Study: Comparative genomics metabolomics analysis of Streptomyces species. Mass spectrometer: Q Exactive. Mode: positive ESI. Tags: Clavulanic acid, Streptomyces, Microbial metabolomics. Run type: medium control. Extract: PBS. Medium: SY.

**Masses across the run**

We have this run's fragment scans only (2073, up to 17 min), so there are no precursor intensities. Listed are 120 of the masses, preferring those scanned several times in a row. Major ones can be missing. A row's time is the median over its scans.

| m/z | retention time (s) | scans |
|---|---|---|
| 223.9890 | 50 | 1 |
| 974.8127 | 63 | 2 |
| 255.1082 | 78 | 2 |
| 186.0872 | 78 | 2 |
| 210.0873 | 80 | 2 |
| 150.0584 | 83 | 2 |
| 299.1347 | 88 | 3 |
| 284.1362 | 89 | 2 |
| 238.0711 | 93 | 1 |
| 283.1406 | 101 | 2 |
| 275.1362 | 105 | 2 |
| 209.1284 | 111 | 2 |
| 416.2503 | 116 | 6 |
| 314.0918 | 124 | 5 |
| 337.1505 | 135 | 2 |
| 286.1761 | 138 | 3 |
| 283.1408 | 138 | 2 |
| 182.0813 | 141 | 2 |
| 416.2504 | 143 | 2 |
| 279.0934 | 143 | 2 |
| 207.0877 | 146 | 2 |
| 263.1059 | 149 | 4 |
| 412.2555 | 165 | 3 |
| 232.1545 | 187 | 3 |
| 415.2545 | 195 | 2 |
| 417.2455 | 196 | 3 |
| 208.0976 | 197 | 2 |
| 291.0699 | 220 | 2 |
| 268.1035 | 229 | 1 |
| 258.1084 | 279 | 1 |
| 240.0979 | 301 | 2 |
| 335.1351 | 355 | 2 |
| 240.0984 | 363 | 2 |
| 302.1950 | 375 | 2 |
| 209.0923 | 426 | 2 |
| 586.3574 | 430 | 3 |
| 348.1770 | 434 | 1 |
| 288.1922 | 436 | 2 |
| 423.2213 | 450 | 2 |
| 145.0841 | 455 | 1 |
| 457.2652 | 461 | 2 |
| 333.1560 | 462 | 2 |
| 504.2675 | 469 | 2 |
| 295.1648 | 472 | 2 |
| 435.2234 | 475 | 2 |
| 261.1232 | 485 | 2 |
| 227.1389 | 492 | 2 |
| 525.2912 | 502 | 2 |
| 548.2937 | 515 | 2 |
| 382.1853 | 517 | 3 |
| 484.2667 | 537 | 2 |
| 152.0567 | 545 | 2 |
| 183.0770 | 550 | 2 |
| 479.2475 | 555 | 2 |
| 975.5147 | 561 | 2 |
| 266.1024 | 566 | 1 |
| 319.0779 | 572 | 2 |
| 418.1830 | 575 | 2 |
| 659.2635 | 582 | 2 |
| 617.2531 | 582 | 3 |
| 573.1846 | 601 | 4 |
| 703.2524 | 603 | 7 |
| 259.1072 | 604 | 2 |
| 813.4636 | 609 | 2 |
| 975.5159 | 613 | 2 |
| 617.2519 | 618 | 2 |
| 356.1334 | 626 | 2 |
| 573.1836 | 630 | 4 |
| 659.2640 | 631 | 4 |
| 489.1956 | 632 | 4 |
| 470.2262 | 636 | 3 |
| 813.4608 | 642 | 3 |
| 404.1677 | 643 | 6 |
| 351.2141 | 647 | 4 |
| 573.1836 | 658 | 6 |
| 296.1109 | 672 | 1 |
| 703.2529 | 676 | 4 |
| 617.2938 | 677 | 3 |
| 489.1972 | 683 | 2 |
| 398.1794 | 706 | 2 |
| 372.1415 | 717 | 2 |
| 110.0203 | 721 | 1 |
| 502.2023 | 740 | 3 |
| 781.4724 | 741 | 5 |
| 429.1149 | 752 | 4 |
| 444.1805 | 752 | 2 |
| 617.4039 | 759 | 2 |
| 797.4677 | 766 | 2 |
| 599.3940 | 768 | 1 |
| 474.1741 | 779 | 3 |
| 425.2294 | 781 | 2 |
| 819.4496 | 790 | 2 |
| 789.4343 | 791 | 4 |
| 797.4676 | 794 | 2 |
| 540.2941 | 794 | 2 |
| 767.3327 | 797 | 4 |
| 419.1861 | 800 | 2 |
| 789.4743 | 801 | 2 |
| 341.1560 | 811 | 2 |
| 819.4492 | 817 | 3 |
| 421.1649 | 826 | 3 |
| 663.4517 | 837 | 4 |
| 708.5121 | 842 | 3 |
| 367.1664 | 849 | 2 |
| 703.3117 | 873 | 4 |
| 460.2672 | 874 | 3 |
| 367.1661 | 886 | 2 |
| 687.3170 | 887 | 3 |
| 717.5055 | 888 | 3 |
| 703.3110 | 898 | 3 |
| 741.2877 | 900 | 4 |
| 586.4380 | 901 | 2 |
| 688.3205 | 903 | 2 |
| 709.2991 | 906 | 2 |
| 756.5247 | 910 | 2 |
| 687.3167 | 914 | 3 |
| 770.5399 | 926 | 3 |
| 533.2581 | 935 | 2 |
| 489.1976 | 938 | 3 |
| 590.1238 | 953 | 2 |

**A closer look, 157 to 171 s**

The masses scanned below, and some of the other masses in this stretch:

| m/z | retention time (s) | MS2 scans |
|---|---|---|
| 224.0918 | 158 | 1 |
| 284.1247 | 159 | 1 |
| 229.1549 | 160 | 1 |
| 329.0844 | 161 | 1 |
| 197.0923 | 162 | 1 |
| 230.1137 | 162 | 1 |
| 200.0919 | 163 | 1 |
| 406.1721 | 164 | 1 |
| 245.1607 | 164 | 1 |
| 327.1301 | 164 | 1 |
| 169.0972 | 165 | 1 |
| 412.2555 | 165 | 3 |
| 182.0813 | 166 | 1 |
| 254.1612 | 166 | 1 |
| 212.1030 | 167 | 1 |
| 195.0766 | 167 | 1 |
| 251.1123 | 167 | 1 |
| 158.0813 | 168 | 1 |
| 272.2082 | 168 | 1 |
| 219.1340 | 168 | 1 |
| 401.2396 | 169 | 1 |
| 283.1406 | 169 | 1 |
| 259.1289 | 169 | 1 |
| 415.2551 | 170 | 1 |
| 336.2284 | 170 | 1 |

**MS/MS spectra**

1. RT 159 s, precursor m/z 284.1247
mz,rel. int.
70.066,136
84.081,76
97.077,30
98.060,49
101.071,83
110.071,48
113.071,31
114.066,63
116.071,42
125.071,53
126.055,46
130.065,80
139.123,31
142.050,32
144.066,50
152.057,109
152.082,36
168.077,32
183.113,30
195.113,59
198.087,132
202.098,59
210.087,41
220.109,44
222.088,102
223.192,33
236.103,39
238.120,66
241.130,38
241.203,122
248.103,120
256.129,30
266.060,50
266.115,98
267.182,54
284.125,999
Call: Precursor loses H2O to 266.115, CH2O2 to 238.120, CH2O2 + H2O to 220.109, C5H8O4 to 152.082. Low-mass fragments fit 168.077 C7H10N3O2+, 152.082 C7H10N3O+, 144.066 C6H10NO3+, 142.050 C6H8NO3+, 139.123 C8H15N2+, 130.065 C9H8N+, 126.055 C6H8NO2+, 125.071 C6H9N2O+, 116.071 C5H10NO2+, 114.066 C4H8N3O+, 113.071 C5H9N2O+, 110.071 C5H8N3+, 101.071 C4H9N2O+, 98.060 C5H8NO+, 97.077 C5H9N2+, 84.081 C5H10N+, 70.066 C4H8N+. No formula scored well. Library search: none.

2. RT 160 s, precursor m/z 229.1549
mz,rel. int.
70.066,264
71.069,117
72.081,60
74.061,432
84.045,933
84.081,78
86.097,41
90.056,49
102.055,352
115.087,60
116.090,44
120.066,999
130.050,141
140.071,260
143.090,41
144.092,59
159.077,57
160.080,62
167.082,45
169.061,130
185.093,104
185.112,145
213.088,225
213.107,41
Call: C11H21N2O3+; most likely C11H20N2O3 as [M+H]+. No structure assigned. Class: Carboxylic acids and derivatives.
Fragment ions: 185.093 C8H13N2O3+ (C3H8 lost); 167.082 C8H11N2O2+; 159.077 C6H11N2O3+ (C5H10 lost); 140.071 C7H10NO2+ (C4H11NO lost); 130.050 C5H8NO3+ (C6H13N lost); 120.066 C4H10NO3+; 115.087 C5H11N2O+; 102.055 C4H8NO2+; 90.056 C3H8NO2+; 86.097 C5H12N+; 84.081 C5H10N+; 84.045 C4H6NO+; 74.061 C3H8NO+; 72.081 C4H10N+; 70.066 C4H8N+

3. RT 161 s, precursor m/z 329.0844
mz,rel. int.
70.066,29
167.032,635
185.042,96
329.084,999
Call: Composition C12H18NaO9+; not identified further. Another ion of the same compound would help confirm this.
Fragment ions: 329.084 C12H18NaO9+ precursor; 185.042 C6H10NaO5+; 167.032 C6H8NaO4+

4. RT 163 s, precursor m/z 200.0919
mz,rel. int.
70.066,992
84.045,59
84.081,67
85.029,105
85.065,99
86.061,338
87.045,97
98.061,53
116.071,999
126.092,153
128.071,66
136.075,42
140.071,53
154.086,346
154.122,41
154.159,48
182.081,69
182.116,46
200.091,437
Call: C9H14NO4+; most likely C9H13NO4 as [M+H]+. No structure assigned. Class: Carboxylic acids and derivatives.
Fragment ions: 200.091 C9H14NO4+ precursor; 182.081 C9H12NO3+ (H2O lost); 154.086 C8H12NO2+ (CH2O2 lost); 140.071 C7H10NO2+ (C2H4O2 lost); 136.075 C8H10NO+ (CH2O2 + H2O lost); 128.071 C6H10NO2+ (C3H4O2 lost); 126.092 C7H12NO+ (C2H2O3 lost); 116.071 C5H10NO2+ (C4H4O2 lost); 98.061 C5H8NO+; 87.045 C4H7O2+; 86.061 C4H8NO+; 85.065 C5H9O+; 85.029 C4H5O2+; 84.081 C5H10N+; 84.045 C4H6NO+; 70.066 C4H8N+
Possible structures for C9H13NO4 [M+H]+ (probability): 1-(3-oxobutanoyl)pyrrolidine-2-carboxylic acid, CC(=O)CC(=O)N1CCCC1C(=O)O (in silico) 14%; 1-(4-oxobutanoyl)pyrrolidine-2-carboxylic acid, O=CCCC(=O)N1CCCC1C(=O)O 6%; (2-oxo-2-pyrrolidin-2-ylacetyl) propanoate, CCC(=O)OC(=O)C(=O)C1CCCN1 6%; other 74%

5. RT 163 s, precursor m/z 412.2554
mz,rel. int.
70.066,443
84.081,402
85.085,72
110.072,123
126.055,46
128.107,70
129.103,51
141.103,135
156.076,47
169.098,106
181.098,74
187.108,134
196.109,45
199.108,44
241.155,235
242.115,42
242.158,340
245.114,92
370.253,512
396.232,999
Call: Low-mass fragments fit 169.098 C8H13N2O2+, 141.103 C7H13N2O+, 129.103 C6H13N2O+, 128.107 C7H14NO+, 84.081 C5H10N+. No formula scored well. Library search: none.

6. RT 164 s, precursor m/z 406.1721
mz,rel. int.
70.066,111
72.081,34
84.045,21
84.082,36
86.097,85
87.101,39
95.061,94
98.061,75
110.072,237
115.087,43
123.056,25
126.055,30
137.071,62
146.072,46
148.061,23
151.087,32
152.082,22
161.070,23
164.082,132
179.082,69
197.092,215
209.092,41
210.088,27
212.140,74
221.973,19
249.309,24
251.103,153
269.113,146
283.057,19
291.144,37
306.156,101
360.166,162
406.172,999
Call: Ion formula probably C18H24N5O6+.
Fragment ions: 406.172 C18H24N5O6+ precursor; 360.166 C17H22N5O4+ (CH2O2 lost); 306.156 C14H20N5O3+; 269.113 C12H17N2O5+; 251.103 C12H15N2O4+; 212.140 C10H18N3O2+; 210.088 C9H12N3O3+; 209.092 C10H13N2O3+; 197.092 C9H13N2O3+; 179.082 C9H11N2O2+; 164.082 C8H10N3O+; 152.082 C7H10N3O+; 151.087 C8H11N2O+; 148.061 C5H10NO4+; 146.072 C8H8N3+; 137.071 C7H9N2O+; 126.055 C6H8NO2+; 123.056 C6H7N2O+; 115.087 C5H11N2O+; 110.072 C5H8N3+; 98.061 C5H8NO+; 95.061 C5H7N2+; 86.097 C5H12N+; 84.082 C5H10N+; 84.045 C4H6NO+; 72.081 C4H10N+; 70.066 C4H8N+

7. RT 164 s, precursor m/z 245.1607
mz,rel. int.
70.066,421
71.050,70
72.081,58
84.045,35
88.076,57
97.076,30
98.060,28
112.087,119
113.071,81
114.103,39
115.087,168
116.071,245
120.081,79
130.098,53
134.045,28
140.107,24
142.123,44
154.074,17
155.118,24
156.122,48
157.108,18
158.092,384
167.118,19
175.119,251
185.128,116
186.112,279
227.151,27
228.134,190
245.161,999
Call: Neutral formula C10H20N4O3 ([M+H]+); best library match C4:0 N-Acyl Arginine, SMILES C(CCC(NC(=O)CCC)C(=O)O)N=C(N)N.
Fragment ions: 245.161 C10H21N4O3+ precursor; 228.134 C10H18N3O3+ (NH3 lost); 227.151 C10H19N4O2+ (H2O lost); 186.112 C9H16NO3+ (*CCCC(NC(=O)CCC)C(=O)O); 185.128 C9H17N2O2+ (CH4N2O lost); 175.119 C6H15N4O2+ (*NC(CCCN=C(N)N)C(=O)O); 167.118 C9H15N2O+ (CH6N2O2 lost); 158.092 C6H12N3O2+ (*C(CCCN=C(N)N)C(=O)O); 157.108 C6H13N4O+ (C4H8O2 lost); 142.123 C8H16NO+; 140.107 C8H14NO+; 130.098 C5H12N3O+; 116.071 C5H10NO2+; 115.087 C5H11N2O+; 114.103 C5H12N3+; 113.071 C5H9N2O+; 112.087 C5H10N3+; 98.060 C5H8NO+; 97.076 C5H9N2+; 88.076 C4H10NO+ (*NC(=O)CCC); 72.081 C4H10N+; 71.050 C4H7O+ (*C(=O)CCC); 70.066 C4H8N+

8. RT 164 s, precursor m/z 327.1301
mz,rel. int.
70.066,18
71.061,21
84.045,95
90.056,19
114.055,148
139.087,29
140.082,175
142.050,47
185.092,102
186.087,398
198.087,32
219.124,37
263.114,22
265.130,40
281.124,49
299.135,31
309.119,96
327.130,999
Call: Composition C13H19N4O6+; not identified further.
Fragment ions: 327.130 C13H19N4O6+ precursor; 309.119 C13H17N4O5+ (H2O lost); 299.135 C12H19N4O5+ (CO lost); 281.124 C12H17N4O4+ (CH2O2 lost); 265.130 C12H17N4O3+ (CH2O3 lost); 263.114 C12H15N4O3+ (CH2O2 + H2O lost); 219.124 C11H15N4O+; 198.087 C8H12N3O3+; 186.087 C7H12N3O3+; 185.092 C8H13N2O3+; 142.050 C6H8NO3+; 140.082 C6H10N3O+; 139.087 C7H11N2O+; 114.055 C5H8NO2+; 90.056 C3H8NO2+; 84.045 C4H6NO+; 71.061 C3H7N2+; 70.066 C4H8N+

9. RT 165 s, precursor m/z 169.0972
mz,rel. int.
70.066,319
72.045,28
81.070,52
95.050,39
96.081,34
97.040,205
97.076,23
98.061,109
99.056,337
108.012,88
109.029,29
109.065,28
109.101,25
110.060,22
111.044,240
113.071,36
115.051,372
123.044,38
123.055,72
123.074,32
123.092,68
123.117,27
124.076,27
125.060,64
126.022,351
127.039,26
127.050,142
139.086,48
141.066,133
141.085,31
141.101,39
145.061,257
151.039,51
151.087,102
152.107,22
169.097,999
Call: C8H13N2O2+; most likely C8H12N2O2 as [M+H]+. No structure assigned.
Fragment ions: 169.097 C8H13N2O2+ precursor; 151.087 C8H11N2O+ (H2O lost); 141.066 C6H9N2O2+ (C2H4 lost); 139.086 C7H11N2O+ (CH2O lost); 127.050 C5H7N2O2+ (C3H6 lost); 125.060 C7H9O2+ (CH4N2 lost); 124.076 C7H10NO+ (CH3NO lost); 123.092 C7H11N2+ (CH2O2 lost); 123.055 C6H7N2O+ (C2H6O lost); 123.044 C7H7O2+ (CH6N2 lost); 115.051 C4H7N2O2+ (C4H6 lost); 113.071 C5H9N2O+ (C3H4O lost); 111.044 C6H7O2+ (C2H6N2 lost); 110.060 C6H8NO+ (C2H5NO lost); 109.065 C7H9O+ (CH4N2O lost); 109.029 C6H5O2+ (C2H8N2 lost); 99.056 C4H7N2O+ (C4H6O lost); 98.061 C5H8NO+ (C3H5NO lost); 97.076 C5H9N2+ (C3H4O2 lost); 97.040 C4H5N2O+ (C4H8O lost); 96.081 C6H10N+ (C2H3NO2 lost); 95.050 C6H7O+ (C2H6N2O lost); 81.070 C6H9+ (C2H4N2O2 lost); 72.045 C3H6NO+ (C5H7NO lost); 70.066 C4H8N+ (C4H5NO2 lost)
Possible structures for C8H12N2O2 [M+H]+ (probability): Cyclo(-Ala-Pro), CC1N=C(O)C2CCCN2C1=O 30%; 3-[(E)-but-2-enyl]-5-methylimidazolidine-2,4-dione, CC=CCN1C(=O)NC(C)C1=O 8%; N-prop-2-enoylpyrrolidine-2-carboxamide, C=CC(=O)NC(=O)C1CCCN1 3%; other 59%

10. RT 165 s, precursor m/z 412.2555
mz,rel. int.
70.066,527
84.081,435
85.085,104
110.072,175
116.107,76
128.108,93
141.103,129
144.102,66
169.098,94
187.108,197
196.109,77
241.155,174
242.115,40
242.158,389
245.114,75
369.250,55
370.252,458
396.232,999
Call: Low-mass fragments fit 169.098 C8H13N2O2+, 144.102 C7H14NO2+, 141.103 C7H13N2O+, 128.108 C7H14NO+, 116.107 C6H14NO+, 110.072 C5H8N3+, 84.081 C5H10N+, 70.066 C4H8N+. No formula scored well. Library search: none.

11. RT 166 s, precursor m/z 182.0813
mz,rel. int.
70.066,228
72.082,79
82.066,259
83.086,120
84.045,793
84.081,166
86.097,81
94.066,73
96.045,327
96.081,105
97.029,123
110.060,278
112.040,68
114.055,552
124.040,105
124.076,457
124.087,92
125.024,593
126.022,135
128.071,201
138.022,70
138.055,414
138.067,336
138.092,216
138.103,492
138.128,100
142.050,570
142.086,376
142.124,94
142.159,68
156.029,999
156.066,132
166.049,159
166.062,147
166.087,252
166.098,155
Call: Ion formula probably C9H12NO3+.
Fragment ions: 166.049 C8H8NO3+ (CH4 lost); 156.066 C7H10NO3+ (C2H2 lost); 142.050 C6H8NO3+ (C3H4 lost); 138.092 C8H12NO+ (CO2 lost); 138.055 C7H8NO2+ (C2H4O lost); 128.071 C6H10NO2+ (C3H2O lost); 125.024 C6H5O3+ (C3H7N lost); 124.076 C7H10NO+ (C2H2O2 lost); 124.040 C6H6NO2+ (C3H6O lost); 114.055 C5H8NO2+ (C4H4O lost); 112.040 C5H6NO2+ (C4H6O lost); 110.060 C6H8NO+ (C3H4O2 lost); 97.029 C5H5O2+ (C4H7NO lost); 96.081 C6H10N+ (C3H2O3 lost); 96.045 C5H6NO+ (C4H6O2 lost); 94.066 C6H8N+ (C3H4O3 lost); 84.081 C5H10N+ (C4H2O3 lost); 84.045 C4H6NO+ (C5H6O2 lost); 83.086 C6H11+ (C3HNO3 lost); 82.066 C5H8N+; 70.066 C4H8N+

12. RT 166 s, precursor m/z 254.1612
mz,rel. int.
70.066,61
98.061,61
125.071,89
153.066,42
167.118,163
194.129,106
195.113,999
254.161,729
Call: Tentatively Verpacamide A, NC(N)=NCCCC1NC(=O)C2CCCN2C1=O or a related isomer (C11H19N5O2, [M+H]+). Class: Carboxylic acids and derivatives.
Fragment ions: 254.161 C11H20N5O2+ precursor; 195.113 C10H15N2O2+ (CH5N3 lost); 194.129 C10H16N3O+ (CH4N2O lost); 167.118 C9H15N2O+ (C2H5N3O lost); 153.066 C7H9N2O2+; 125.071 C6H9N2O+; 98.061 C5H8NO+; 70.066 C4H8N+

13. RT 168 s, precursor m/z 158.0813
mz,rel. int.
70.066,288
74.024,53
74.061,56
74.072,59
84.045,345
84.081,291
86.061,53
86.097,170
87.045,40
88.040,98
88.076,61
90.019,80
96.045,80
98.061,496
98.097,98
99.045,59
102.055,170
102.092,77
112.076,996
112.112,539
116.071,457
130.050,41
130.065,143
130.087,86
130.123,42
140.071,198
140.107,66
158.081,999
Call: Composition C7H12NO3+; not identified further.
Fragment ions: 158.081 C7H12NO3+ precursor; 140.071 C7H10NO2+ (H2O lost); 130.087 C6H12NO2+ (CO lost); 130.050 C5H8NO3+ (C2H4 lost); 116.071 C5H10NO2+ (C2H2O lost); 112.076 C6H10NO+ (CH2O2 lost); 102.092 C5H12NO+ (C2O2 lost); 102.055 C4H8NO2+ (C3H4O lost); 99.045 C5H7O2+ (C2H5NO lost); 98.061 C5H8NO+ (C2H4O2 lost); 96.045 C5H6NO+ (C2H6O2 lost); 90.019 C2H4NO3+ (C5H8 lost); 88.076 C4H10NO+ (C3H2O2 lost); 88.040 C3H6NO2+ (C4H6O lost); 87.045 C4H7O2+ (C3H5NO lost); 86.097 C5H12N+ (C2O3 lost); 86.061 C4H8NO+ (C3H4O2 lost); 84.081 C5H10N+ (C2H2O3 lost); 84.045 C4H6NO+ (C3H6O2 lost); 74.061 C3H8NO+ (C4H4O2 lost); 74.024 C2H4NO2+ (C5H8O lost); 70.066 C4H8N+ (C3H4O3 lost)

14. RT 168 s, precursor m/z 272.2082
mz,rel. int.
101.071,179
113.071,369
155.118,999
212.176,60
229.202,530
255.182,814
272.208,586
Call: Formula only (level 4): C12H25N5O2, [M+H]+.
Fragment ions: 272.208 C12H26N5O2+ precursor; 255.182 C12H23N4O2+ (NH3 lost); 229.202 C11H25N4O+ (HNCO lost); 212.176 C11H22N3O+ (CH4N2O lost); 155.118 C8H15N2O+; 113.071 C5H9N2O+; 101.071 C4H9N2O+

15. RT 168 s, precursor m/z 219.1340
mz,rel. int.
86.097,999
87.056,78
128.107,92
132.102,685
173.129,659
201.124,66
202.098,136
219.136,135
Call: C9H19N2O4+; most likely C9H18N2O4 as [M+H]+. No structure assigned. Class: Carboxylic acids and derivatives.
Fragment ions: 219.136 C9H19N2O4+ precursor; 201.124 C9H17N2O3+ (H2O lost); 173.129 C8H17N2O2+ (CH2O2 lost); 132.102 C6H14NO2+ (C3H5NO2 lost); 128.107 C7H14NO+ (C2H5NO3 lost); 87.056 C3H7N2O+; 86.097 C5H12N+

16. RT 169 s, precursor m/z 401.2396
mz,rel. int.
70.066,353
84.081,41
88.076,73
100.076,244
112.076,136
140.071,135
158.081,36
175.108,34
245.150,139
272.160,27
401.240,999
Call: Ion formula probably C18H33N4O6+.
Fragment ions: 401.240 C18H33N4O6+ precursor; 272.160 C12H22N3O4+; 245.150 C11H21N2O4+; 175.108 C7H15N2O3+; 158.081 C7H12NO3+; 140.071 C7H10NO2+; 112.076 C6H10NO+; 100.076 C5H10NO+; 88.076 C4H10NO+; 84.081 C5H10N+; 70.066 C4H8N+

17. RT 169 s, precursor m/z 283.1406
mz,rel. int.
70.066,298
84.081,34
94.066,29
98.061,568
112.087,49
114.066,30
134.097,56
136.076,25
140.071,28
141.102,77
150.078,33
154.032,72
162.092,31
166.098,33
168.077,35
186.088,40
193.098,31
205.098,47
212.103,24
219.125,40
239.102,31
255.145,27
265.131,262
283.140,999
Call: Precursor loses H2O to 265.131. Ranked ion formulas (unconfirmed): C12H19N4O4+ 0.64. If right, neutral C12H18N4O4, [M+H]+. If C12H19N4O4+: assigned product ions: 265.131 C12H17N4O3+, 255.145 C11H19N4O3+, 239.102 C11H15N2O4+, 219.125 C11H15N4O+, 212.103 C9H14N3O3+, 205.098 C11H13N2O2+, 193.098 C10H13N2O2+, 186.088 C7H12N3O3+, 168.077 C7H10N3O2+, 166.098 C8H12N3O+, 162.092 C10H12NO+, 141.102 C7H13N2O+, 140.071 C7H10NO2+, 136.076 C8H10NO+, 134.097 C9H12N+, 114.066 C4H8N3O+, 112.087 C5H10N3+, 98.061 C5H8NO+, 94.066 C6H8N+, 84.081 C5H10N+, 70.066 C4H8N+. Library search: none.

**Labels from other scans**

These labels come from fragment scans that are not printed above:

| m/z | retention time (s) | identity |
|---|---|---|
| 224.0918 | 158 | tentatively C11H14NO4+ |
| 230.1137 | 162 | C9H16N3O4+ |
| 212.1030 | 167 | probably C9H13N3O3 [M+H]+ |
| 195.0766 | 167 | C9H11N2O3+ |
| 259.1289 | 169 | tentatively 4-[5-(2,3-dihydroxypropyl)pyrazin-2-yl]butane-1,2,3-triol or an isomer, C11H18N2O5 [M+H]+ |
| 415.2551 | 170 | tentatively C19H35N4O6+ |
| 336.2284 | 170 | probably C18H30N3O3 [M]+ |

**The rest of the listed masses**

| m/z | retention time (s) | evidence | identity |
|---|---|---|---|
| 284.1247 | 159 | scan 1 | not assigned |
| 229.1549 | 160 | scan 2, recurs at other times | probably C11H20N2O3 [M+H]+ (perhaps background, or a peak's tail) |
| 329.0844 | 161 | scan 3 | probably C12H18NaO9+ |
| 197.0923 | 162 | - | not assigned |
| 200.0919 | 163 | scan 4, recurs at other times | probably C9H13NO4 [M+H]+ (perhaps background, or a peak's tail) |
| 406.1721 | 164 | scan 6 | tentatively C18H24N5O6+ |
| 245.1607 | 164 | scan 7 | putatively C4:0 N-Acyl Arginine, C10H20N4O3 [M+H]+ |
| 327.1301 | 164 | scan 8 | C13H19N4O6+ |
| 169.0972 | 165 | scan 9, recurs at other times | probably C8H12N2O2 [M+H]+ (perhaps background, or a peak's tail) |
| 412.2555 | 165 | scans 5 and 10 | not assigned |
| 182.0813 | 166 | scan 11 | tentatively C9H12NO3+ |
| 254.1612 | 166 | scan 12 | tentatively Verpacamide A or an isomer, C11H19N5O2 [M+H]+ |
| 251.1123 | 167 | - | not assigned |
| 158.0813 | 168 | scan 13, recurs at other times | C7H12NO3+ (perhaps background, or a peak's tail) |
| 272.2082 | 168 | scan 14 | probably C12H25N5O2 [M+H]+ |
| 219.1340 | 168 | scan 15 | probably C9H18N2O4 [M+H]+ |
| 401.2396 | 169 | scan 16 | tentatively C18H33N4O6+ |
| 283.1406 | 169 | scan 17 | not assigned |